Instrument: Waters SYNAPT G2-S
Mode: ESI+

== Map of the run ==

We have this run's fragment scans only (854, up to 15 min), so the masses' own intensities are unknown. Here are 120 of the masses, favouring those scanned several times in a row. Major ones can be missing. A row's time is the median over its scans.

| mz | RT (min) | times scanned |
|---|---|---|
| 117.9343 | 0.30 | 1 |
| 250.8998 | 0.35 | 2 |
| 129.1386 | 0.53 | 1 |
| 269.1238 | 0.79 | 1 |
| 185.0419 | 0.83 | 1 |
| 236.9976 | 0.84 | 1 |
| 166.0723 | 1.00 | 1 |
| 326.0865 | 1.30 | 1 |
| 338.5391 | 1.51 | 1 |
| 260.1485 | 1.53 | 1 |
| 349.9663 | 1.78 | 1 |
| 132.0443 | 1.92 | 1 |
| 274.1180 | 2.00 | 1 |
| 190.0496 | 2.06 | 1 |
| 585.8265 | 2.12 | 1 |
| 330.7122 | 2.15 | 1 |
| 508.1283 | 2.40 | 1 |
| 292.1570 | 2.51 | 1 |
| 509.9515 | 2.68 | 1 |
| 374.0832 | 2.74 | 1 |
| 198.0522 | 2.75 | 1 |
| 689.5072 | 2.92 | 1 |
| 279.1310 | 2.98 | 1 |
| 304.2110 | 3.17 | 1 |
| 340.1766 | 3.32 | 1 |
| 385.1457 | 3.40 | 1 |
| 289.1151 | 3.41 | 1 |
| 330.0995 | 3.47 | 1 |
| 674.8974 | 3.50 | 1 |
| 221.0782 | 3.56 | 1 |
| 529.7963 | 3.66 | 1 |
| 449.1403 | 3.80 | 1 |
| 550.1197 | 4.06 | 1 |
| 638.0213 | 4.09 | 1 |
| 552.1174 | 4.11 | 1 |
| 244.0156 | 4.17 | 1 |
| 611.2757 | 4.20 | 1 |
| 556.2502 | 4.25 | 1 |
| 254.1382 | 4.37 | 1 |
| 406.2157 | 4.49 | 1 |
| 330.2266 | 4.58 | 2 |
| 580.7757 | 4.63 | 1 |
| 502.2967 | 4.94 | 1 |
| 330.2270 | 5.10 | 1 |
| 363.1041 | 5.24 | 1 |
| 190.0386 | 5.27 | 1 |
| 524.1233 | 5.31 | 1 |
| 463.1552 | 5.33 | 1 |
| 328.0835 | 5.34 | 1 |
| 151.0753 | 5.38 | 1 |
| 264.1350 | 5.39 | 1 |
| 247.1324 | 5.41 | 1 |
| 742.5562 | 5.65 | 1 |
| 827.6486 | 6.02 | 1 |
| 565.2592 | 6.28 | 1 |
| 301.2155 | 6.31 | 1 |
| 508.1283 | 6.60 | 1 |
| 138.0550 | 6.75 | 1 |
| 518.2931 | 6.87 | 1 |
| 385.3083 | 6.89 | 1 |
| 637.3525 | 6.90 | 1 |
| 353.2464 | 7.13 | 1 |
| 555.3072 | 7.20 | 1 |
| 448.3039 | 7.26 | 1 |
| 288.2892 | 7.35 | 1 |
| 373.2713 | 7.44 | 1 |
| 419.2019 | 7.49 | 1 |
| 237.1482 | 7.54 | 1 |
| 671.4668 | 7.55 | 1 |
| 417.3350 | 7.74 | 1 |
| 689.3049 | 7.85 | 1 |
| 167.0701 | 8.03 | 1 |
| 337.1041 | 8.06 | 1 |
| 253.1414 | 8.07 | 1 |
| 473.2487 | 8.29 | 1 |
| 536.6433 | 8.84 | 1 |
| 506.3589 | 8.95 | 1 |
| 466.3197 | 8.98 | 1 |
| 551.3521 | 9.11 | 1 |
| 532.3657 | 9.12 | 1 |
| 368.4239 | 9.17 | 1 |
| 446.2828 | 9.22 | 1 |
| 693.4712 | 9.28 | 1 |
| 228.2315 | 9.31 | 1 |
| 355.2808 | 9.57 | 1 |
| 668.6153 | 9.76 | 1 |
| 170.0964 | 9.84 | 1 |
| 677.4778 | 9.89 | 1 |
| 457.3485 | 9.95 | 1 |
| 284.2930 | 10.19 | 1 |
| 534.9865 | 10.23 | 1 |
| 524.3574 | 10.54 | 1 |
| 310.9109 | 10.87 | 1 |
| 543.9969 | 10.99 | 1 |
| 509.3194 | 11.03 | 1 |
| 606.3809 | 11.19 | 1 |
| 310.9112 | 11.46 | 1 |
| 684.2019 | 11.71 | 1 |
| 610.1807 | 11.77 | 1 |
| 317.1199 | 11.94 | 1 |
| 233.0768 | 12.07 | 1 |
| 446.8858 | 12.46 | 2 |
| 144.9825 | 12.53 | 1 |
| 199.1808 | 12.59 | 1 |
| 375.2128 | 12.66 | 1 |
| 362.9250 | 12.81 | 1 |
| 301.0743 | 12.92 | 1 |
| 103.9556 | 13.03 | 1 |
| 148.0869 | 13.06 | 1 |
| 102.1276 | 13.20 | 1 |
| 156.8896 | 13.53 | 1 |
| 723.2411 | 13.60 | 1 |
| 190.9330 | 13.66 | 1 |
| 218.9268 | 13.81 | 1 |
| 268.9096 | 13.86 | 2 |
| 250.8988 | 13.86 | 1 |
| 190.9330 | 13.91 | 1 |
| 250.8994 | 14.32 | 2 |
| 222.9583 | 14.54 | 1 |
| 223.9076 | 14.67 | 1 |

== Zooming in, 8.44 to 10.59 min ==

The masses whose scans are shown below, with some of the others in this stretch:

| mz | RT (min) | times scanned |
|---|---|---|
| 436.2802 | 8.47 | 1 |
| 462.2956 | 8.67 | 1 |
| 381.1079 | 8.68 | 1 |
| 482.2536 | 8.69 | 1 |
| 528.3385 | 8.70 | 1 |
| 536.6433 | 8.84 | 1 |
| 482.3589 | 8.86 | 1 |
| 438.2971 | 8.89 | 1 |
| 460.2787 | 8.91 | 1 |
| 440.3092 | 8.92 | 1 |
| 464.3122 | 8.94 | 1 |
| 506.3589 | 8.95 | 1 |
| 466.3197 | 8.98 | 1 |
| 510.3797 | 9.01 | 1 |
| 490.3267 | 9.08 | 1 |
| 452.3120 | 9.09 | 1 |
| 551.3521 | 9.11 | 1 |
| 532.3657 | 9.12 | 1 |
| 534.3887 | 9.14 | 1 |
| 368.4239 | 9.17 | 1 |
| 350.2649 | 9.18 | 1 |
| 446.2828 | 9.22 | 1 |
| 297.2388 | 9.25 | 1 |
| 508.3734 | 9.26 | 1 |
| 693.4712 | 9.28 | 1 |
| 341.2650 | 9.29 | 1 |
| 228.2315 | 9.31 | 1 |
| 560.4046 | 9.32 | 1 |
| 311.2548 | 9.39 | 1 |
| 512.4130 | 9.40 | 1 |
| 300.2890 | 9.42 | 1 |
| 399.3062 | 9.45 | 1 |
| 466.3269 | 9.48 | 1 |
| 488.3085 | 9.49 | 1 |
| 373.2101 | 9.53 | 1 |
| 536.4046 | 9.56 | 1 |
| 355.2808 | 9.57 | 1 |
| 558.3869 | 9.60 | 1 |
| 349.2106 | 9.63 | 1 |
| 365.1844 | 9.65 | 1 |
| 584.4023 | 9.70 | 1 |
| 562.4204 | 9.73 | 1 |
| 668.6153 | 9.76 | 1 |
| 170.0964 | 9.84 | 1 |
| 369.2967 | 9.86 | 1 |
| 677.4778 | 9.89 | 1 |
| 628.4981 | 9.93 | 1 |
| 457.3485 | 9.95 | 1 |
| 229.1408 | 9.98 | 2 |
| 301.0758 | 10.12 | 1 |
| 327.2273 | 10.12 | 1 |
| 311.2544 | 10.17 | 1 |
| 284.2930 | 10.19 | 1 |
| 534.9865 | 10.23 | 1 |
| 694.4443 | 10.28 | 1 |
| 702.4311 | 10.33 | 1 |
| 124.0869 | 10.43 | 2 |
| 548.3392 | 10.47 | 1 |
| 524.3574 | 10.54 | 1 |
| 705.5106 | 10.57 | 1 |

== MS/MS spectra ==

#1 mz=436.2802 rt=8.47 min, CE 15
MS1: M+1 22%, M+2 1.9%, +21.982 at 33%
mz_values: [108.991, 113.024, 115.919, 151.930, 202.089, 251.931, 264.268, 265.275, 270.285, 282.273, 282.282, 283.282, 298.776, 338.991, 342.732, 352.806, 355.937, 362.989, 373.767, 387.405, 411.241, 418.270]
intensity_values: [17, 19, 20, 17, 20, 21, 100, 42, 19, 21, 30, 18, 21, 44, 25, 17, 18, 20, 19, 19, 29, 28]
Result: Precursor loses H2O to 418.270. By mass alone: 113.024 C5H5O3+.

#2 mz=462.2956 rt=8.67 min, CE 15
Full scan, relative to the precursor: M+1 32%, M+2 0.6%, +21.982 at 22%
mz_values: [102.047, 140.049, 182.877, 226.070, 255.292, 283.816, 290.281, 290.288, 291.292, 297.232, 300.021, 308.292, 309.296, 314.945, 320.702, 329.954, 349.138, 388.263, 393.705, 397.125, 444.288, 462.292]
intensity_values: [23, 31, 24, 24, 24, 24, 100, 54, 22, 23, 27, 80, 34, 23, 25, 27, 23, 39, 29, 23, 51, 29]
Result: Precursor loses H2O to 444.288.

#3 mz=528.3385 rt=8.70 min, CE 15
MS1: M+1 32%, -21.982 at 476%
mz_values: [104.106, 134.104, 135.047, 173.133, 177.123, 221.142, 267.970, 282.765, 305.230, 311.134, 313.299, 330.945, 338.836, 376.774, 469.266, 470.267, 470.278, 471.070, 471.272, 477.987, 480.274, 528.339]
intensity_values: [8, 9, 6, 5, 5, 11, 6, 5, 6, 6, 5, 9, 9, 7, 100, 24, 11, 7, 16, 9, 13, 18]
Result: Precursor loses C3H9N to 469.266. By mass alone: 173.133 C13H17+, 104.106 C5H14NO+.

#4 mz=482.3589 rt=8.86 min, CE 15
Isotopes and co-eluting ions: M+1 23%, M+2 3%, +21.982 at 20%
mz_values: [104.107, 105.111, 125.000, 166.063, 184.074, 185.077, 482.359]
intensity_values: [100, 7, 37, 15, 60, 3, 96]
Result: Lipid LPC O-16:0 (C24H52NO6P, [M+H]+); chains and positions are not fixed.
Peaks:
- 104.107 C5H14NO+
- 125.000 C2H6O4P+
- 166.063 C5H13NO3P+
- 184.074 C5H15NO4P+
- 482.359 C24H53NO6P+ (precursor)

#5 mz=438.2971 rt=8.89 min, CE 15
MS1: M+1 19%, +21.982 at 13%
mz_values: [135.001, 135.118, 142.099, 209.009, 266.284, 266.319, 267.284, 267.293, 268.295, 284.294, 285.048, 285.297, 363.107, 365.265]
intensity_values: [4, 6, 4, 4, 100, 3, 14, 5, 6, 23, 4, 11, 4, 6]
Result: C21H45NO6P+; most likely C21H44NO6P as [M+H]+. No structure assigned. Likely class: Glycerophospholipids.
Peaks:
- 135.118 C10H15+
- 266.284 C18H36N+ (C3H9O6P lost)
- 284.294 C18H38NO+ (C3H7O5P lost)

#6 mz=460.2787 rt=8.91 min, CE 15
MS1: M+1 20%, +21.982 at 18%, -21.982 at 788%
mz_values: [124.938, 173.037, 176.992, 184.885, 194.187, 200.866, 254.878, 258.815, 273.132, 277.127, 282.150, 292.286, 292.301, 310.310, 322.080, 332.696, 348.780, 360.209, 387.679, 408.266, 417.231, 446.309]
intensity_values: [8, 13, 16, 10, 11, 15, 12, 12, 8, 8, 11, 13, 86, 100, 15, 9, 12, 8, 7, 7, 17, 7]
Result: Comes out with scan 5, and the two masses fit one molecule, C21H44NO6P, as [M+H]+ there and [M+Na]+ here. Lipid LPE O-16:1 (C21H44NO6P, [M+Na]+); chains and positions are not fixed. Another ion of the same compound would help confirm this.
Peaks:
- 176.992 C3H7NaO5P+
- 194.187 C11H25NNa+
- 292.301 C20H38N+
- 310.310 C20H40NO+ (CH4NaO5P lost)

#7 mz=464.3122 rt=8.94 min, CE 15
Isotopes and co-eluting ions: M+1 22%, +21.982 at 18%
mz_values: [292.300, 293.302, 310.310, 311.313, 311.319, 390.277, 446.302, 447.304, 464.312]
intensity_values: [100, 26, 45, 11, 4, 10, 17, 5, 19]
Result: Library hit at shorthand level: LPE O-18:2 | C23H46NO6P | [M+H]+. The chain is known only by its carbons and double bonds.
Peaks:
- 292.300 C20H38N+ (C3H9O6P lost)
- 310.310 C20H40NO+ (C3H7O5P lost)
- 390.277 C20H41NO4P+ (C3H6O2 lost)
- 446.302 C23H45NO5P+ (H2O lost)
- 464.312 C23H47NO6P+ (precursor)

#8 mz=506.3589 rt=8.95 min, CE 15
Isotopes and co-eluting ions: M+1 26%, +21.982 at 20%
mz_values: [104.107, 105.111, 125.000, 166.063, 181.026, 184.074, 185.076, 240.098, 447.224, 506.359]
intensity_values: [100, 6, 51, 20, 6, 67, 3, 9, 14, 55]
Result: Tentatively the lipid LPC O-18:2 (C26H52NO6P, [M+H]+).
Peaks:
- 104.107 C5H14NO+
- 125.000 C2H6O4P+
- 166.063 C5H13NO3P+
- 181.026 C5H10O5P+
- 184.074 C5H15NO4P+
- 240.098 C8H19NO5P+
- 506.359 C26H53NO6P+ (precursor)

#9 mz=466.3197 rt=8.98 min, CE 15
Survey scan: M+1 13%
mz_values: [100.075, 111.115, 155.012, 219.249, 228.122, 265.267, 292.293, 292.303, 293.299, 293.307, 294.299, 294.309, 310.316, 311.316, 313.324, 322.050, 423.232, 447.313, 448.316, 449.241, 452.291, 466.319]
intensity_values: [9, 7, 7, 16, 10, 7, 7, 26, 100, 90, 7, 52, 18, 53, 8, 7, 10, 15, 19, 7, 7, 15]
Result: Ion formula probably C23H47NO6P+. What was isolated is the M+2 isotope of that ion.

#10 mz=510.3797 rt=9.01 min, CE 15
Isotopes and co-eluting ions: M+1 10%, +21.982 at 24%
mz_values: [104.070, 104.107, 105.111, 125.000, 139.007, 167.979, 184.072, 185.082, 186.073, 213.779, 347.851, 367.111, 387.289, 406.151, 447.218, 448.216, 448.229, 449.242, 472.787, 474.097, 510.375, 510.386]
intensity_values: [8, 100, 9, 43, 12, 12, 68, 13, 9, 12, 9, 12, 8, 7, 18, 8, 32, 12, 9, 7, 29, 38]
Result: By mass alone: 104.107 C5H14NO+, 104.070 C4H10NO2+. Often a marker: 104.107 (choline); isomers are possible.

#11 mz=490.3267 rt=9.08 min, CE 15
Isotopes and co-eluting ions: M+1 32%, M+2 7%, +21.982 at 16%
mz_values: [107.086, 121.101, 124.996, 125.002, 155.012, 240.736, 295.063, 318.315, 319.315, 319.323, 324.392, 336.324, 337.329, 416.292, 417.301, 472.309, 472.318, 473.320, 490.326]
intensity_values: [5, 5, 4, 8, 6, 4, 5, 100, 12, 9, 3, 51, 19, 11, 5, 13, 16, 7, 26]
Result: C25H49NO6P+; most likely C25H48NO6P as [M+H]+. No structure assigned.
Possible structures for C25H48NO6P [M+H]+ (probability):
- 0.06 CCC=CCC=CCC=CCCCCCCCCCCNCCOP(=O)(O)OCC(O)CO (in silico)
- 0.04 CCCCCCCCC=CCCCCCCCCC#COCC(O)COP(=O)(O)OCCN
- 0.90 other
Peaks:
- 107.086 C8H11+
- 121.101 C9H13+
- 318.315 C22H40N+ (C3H9O6P lost)
- 336.324 C22H42NO+ (C3H7O5P lost)
- 416.292 C22H43NO4P+ (C3H6O2 lost)
- 472.318 C25H47NO5P+ (H2O lost)
- 490.326 C25H49NO6P+ (precursor)

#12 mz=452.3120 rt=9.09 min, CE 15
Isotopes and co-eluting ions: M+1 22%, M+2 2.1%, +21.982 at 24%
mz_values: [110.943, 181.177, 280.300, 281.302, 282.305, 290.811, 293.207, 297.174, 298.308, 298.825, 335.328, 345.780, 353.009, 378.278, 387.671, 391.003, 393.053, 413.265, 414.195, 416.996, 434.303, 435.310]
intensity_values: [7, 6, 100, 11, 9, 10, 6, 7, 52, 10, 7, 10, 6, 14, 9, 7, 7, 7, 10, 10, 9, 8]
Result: Ion formula probably C22H47NO6P+.
Peaks:
- 280.300 C19H38N+ (C3H9O6P lost)
- 378.278 C19H41NO4P+ (C3H6O2 lost)
- 434.303 C22H45NO5P+ (H2O lost)

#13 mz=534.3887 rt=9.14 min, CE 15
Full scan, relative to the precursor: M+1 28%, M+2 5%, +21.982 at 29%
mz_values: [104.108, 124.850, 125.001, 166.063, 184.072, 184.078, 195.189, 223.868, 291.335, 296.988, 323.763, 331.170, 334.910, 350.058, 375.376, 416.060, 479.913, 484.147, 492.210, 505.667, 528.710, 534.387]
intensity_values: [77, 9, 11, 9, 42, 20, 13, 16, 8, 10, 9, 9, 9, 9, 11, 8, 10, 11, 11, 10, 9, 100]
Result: By mass alone: 104.108 C5H14NO+. Often a marker: 104.108 (choline); isomers are possible.

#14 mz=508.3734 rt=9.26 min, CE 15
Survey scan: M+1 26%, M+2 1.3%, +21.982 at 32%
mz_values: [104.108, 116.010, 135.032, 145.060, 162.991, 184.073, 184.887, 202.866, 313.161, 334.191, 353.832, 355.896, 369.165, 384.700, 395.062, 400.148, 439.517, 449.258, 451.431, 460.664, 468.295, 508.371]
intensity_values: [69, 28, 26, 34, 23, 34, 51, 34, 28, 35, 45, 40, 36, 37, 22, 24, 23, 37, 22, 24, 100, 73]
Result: By mass alone: 145.060 C5H9N2O3+, 104.108 C5H14NO+. Often a marker: 104.108 (choline); isomers are possible.

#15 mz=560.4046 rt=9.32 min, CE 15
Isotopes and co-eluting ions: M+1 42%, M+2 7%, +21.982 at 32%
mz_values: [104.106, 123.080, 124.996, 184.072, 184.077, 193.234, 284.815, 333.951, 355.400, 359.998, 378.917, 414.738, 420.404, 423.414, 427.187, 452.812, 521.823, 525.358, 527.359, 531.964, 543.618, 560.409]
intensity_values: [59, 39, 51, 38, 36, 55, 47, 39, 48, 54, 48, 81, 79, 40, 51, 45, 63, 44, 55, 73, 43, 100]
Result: Ion formula probably C28H60NNaO6P+. The call may need more than this one scan. Much of the strong signal is not assigned to this ion.

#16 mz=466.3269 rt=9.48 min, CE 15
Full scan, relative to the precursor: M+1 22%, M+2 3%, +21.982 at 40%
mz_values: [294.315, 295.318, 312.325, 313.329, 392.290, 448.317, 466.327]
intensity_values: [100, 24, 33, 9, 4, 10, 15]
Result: C23H49NO6P+; most likely C23H48NO6P as [M+H]+. No structure assigned. Likely class: Glycerophospholipids.
Possible structures for C23H48NO6P [M+H]+ (probability):
- 0.09 CCCCCCCCC=CCCCCCCCCNCCOP(=O)(O)OCC(O)CO (in silico)
- 0.91 other
Peaks:
- 294.315 C20H40N+ (C3H9O6P lost)
- 312.325 C20H42NO+ (C3H7O5P lost)
- 448.317 C23H47NO5P+ (H2O lost)
- 466.327 C23H49NO6P+ (precursor)

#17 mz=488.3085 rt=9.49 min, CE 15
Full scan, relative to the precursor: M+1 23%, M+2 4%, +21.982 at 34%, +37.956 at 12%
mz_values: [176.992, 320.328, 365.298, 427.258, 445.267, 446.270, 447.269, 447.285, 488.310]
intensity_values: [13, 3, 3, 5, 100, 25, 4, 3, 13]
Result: Elutes with scan 16, and the two masses fit one molecule, C23H48NO6P, as [M+H]+ there and [M+Na]+ here. Likely the lipid LPE O-18:1 (C23H48NO6P, [M+Na]+).
Peaks:
- 176.992 C3H7NaO5P+
- 427.258 C21H41NaO5P+ (C2H7NO lost)
- 445.267 C21H43NaO6P+ (C2H5N lost)
- 488.310 C23H48NNaO6P+ (precursor)

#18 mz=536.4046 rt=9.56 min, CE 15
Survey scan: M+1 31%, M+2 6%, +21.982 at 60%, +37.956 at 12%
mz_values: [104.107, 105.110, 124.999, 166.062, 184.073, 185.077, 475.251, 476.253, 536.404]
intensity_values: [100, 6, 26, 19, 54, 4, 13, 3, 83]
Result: Tentatively the lipid LPC O-20:1 (C28H58NO6P, [M+H]+).
Peaks:
- 104.107 C5H14NO+
- 124.999 C2H6O4P+
- 166.062 C5H13NO3P+
- 184.073 C5H15NO4P+
- 536.404 C28H59NO6P+ (precursor)

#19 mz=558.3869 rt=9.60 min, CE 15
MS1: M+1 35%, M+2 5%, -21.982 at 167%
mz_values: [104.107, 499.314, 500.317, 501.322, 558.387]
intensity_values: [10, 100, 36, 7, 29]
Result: Appears at about the same time as scan 18, and together they fit one molecule, C28H58NO6P, as [M+H]+ there and [M+Na]+ here. The ion is then C28H58NNaO6P+.
Peaks:
- 104.107 C5H14NO+
- 499.314 C25H49NaO6P+ (C3H9N lost)
- 558.387 C28H58NNaO6P+ (precursor)

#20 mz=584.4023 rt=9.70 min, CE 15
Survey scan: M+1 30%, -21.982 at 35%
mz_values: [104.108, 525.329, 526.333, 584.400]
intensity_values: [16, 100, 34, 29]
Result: Precursor loses C3H9N to 525.329. By mass alone: 104.108 C5H14NO+. Often a marker: 104.108 (choline); isomers are possible.

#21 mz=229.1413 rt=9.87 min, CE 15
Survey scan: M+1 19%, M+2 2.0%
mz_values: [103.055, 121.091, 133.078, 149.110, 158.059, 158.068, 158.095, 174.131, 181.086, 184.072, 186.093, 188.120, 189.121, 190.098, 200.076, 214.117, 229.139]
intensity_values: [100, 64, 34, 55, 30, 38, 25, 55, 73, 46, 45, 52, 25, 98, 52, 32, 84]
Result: Tentative formulas, best first: C12H21O4+ 0.10.

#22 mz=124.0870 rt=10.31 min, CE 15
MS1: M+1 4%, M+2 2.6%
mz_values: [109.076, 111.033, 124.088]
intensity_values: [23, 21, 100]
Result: Ion formula C6H10N3+; adduct and structure open. This scan alone may not settle the call.

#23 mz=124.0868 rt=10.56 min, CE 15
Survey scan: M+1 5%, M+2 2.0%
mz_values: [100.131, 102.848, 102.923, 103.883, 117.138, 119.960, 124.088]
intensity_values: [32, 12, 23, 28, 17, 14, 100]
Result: Ion formula C6H10N3+; adduct and structure open. This scan alone may not settle the call.

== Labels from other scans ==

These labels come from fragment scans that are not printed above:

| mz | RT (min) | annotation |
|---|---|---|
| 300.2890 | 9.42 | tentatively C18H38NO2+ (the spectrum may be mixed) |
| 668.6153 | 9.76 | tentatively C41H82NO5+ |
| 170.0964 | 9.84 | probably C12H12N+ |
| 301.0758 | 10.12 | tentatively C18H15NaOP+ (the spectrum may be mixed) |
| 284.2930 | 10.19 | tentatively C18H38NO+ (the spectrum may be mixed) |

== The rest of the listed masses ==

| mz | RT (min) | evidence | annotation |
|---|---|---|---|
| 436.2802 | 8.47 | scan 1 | no label |
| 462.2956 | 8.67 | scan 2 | no label |
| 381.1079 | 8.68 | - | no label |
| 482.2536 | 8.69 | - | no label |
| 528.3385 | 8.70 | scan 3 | no label |
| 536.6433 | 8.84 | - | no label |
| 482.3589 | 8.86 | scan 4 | LPC O-16:0, C24H52NO6P [M+H]+ |
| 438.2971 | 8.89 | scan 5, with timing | probably [M+H]+ of the molecule that gives 460.2787 (likely LPE O-16:1) |
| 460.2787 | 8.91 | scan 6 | likely LPE O-16:1, C21H44NO6P [M+Na]+ |
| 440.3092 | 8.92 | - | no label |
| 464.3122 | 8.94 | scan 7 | putatively LPE O-18:2, C23H46NO6P [M+H]+ |
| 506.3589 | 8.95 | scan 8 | tentatively LPC O-18:2, C26H52NO6P [M+H]+ |
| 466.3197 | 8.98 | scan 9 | perhaps an isotope peak of C23H47NO6P+ |
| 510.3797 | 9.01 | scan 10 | no label |
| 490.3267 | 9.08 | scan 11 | probably C25H48NO6P [M+H]+ |
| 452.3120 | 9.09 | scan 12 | tentatively C22H47NO6P+ |
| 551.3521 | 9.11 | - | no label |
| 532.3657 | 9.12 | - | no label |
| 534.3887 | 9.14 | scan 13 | no label |
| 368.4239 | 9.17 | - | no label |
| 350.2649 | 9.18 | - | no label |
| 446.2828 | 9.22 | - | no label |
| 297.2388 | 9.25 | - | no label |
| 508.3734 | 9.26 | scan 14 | no label |
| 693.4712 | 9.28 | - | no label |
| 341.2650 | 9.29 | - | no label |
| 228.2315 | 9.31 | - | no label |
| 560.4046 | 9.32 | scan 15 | tentatively C28H60NNaO6P+ (the spectrum may be mixed) |
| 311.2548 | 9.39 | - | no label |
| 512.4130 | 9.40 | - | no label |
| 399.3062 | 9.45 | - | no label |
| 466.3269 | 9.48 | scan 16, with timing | probably [M+H]+ of the molecule that gives 488.3085 (likely LPE O-18:1) |
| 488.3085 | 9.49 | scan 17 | likely LPE O-18:1, C23H48NO6P [M+Na]+ |
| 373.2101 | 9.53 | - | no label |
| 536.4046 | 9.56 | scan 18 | tentatively LPC O-20:1, C28H58NO6P [M+H]+ |
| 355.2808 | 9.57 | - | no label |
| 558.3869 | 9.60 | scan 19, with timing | probably [M+Na]+ of the molecule that gives 536.4046 (tentatively LPC O-20:1) |
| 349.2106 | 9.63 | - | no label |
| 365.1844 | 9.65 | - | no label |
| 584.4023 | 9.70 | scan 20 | no label |
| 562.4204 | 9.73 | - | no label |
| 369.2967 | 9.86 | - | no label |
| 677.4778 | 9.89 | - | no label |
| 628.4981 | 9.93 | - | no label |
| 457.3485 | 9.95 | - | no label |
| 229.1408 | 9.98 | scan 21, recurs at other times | no label (perhaps background, or a peak's tail) |
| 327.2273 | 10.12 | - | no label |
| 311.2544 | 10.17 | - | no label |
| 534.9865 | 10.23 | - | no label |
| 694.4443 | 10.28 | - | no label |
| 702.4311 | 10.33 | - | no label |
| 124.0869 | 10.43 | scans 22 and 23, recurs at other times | probably C6H10N3+ (perhaps background, or a peak's tail) |
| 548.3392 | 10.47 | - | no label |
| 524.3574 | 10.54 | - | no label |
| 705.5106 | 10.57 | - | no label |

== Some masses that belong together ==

- At 8.91 min, 2 masses probably come from one molecule, likely LPE O-16:1 (C21H44NO6P): 460.2787 [M+Na]+ and 438.2971 [M+H]+.
- At 9.49 min, 2 masses probably come from one molecule, likely LPE O-18:1 (C23H48NO6P): 488.3085 [M+Na]+ and 466.3269 [M+H]+.
- At 9.56 min, 2 masses probably come from one molecule, tentatively LPC O-20:1 (C28H58NO6P): 536.4046 [M+H]+ and 558.3869 [M+Na]+.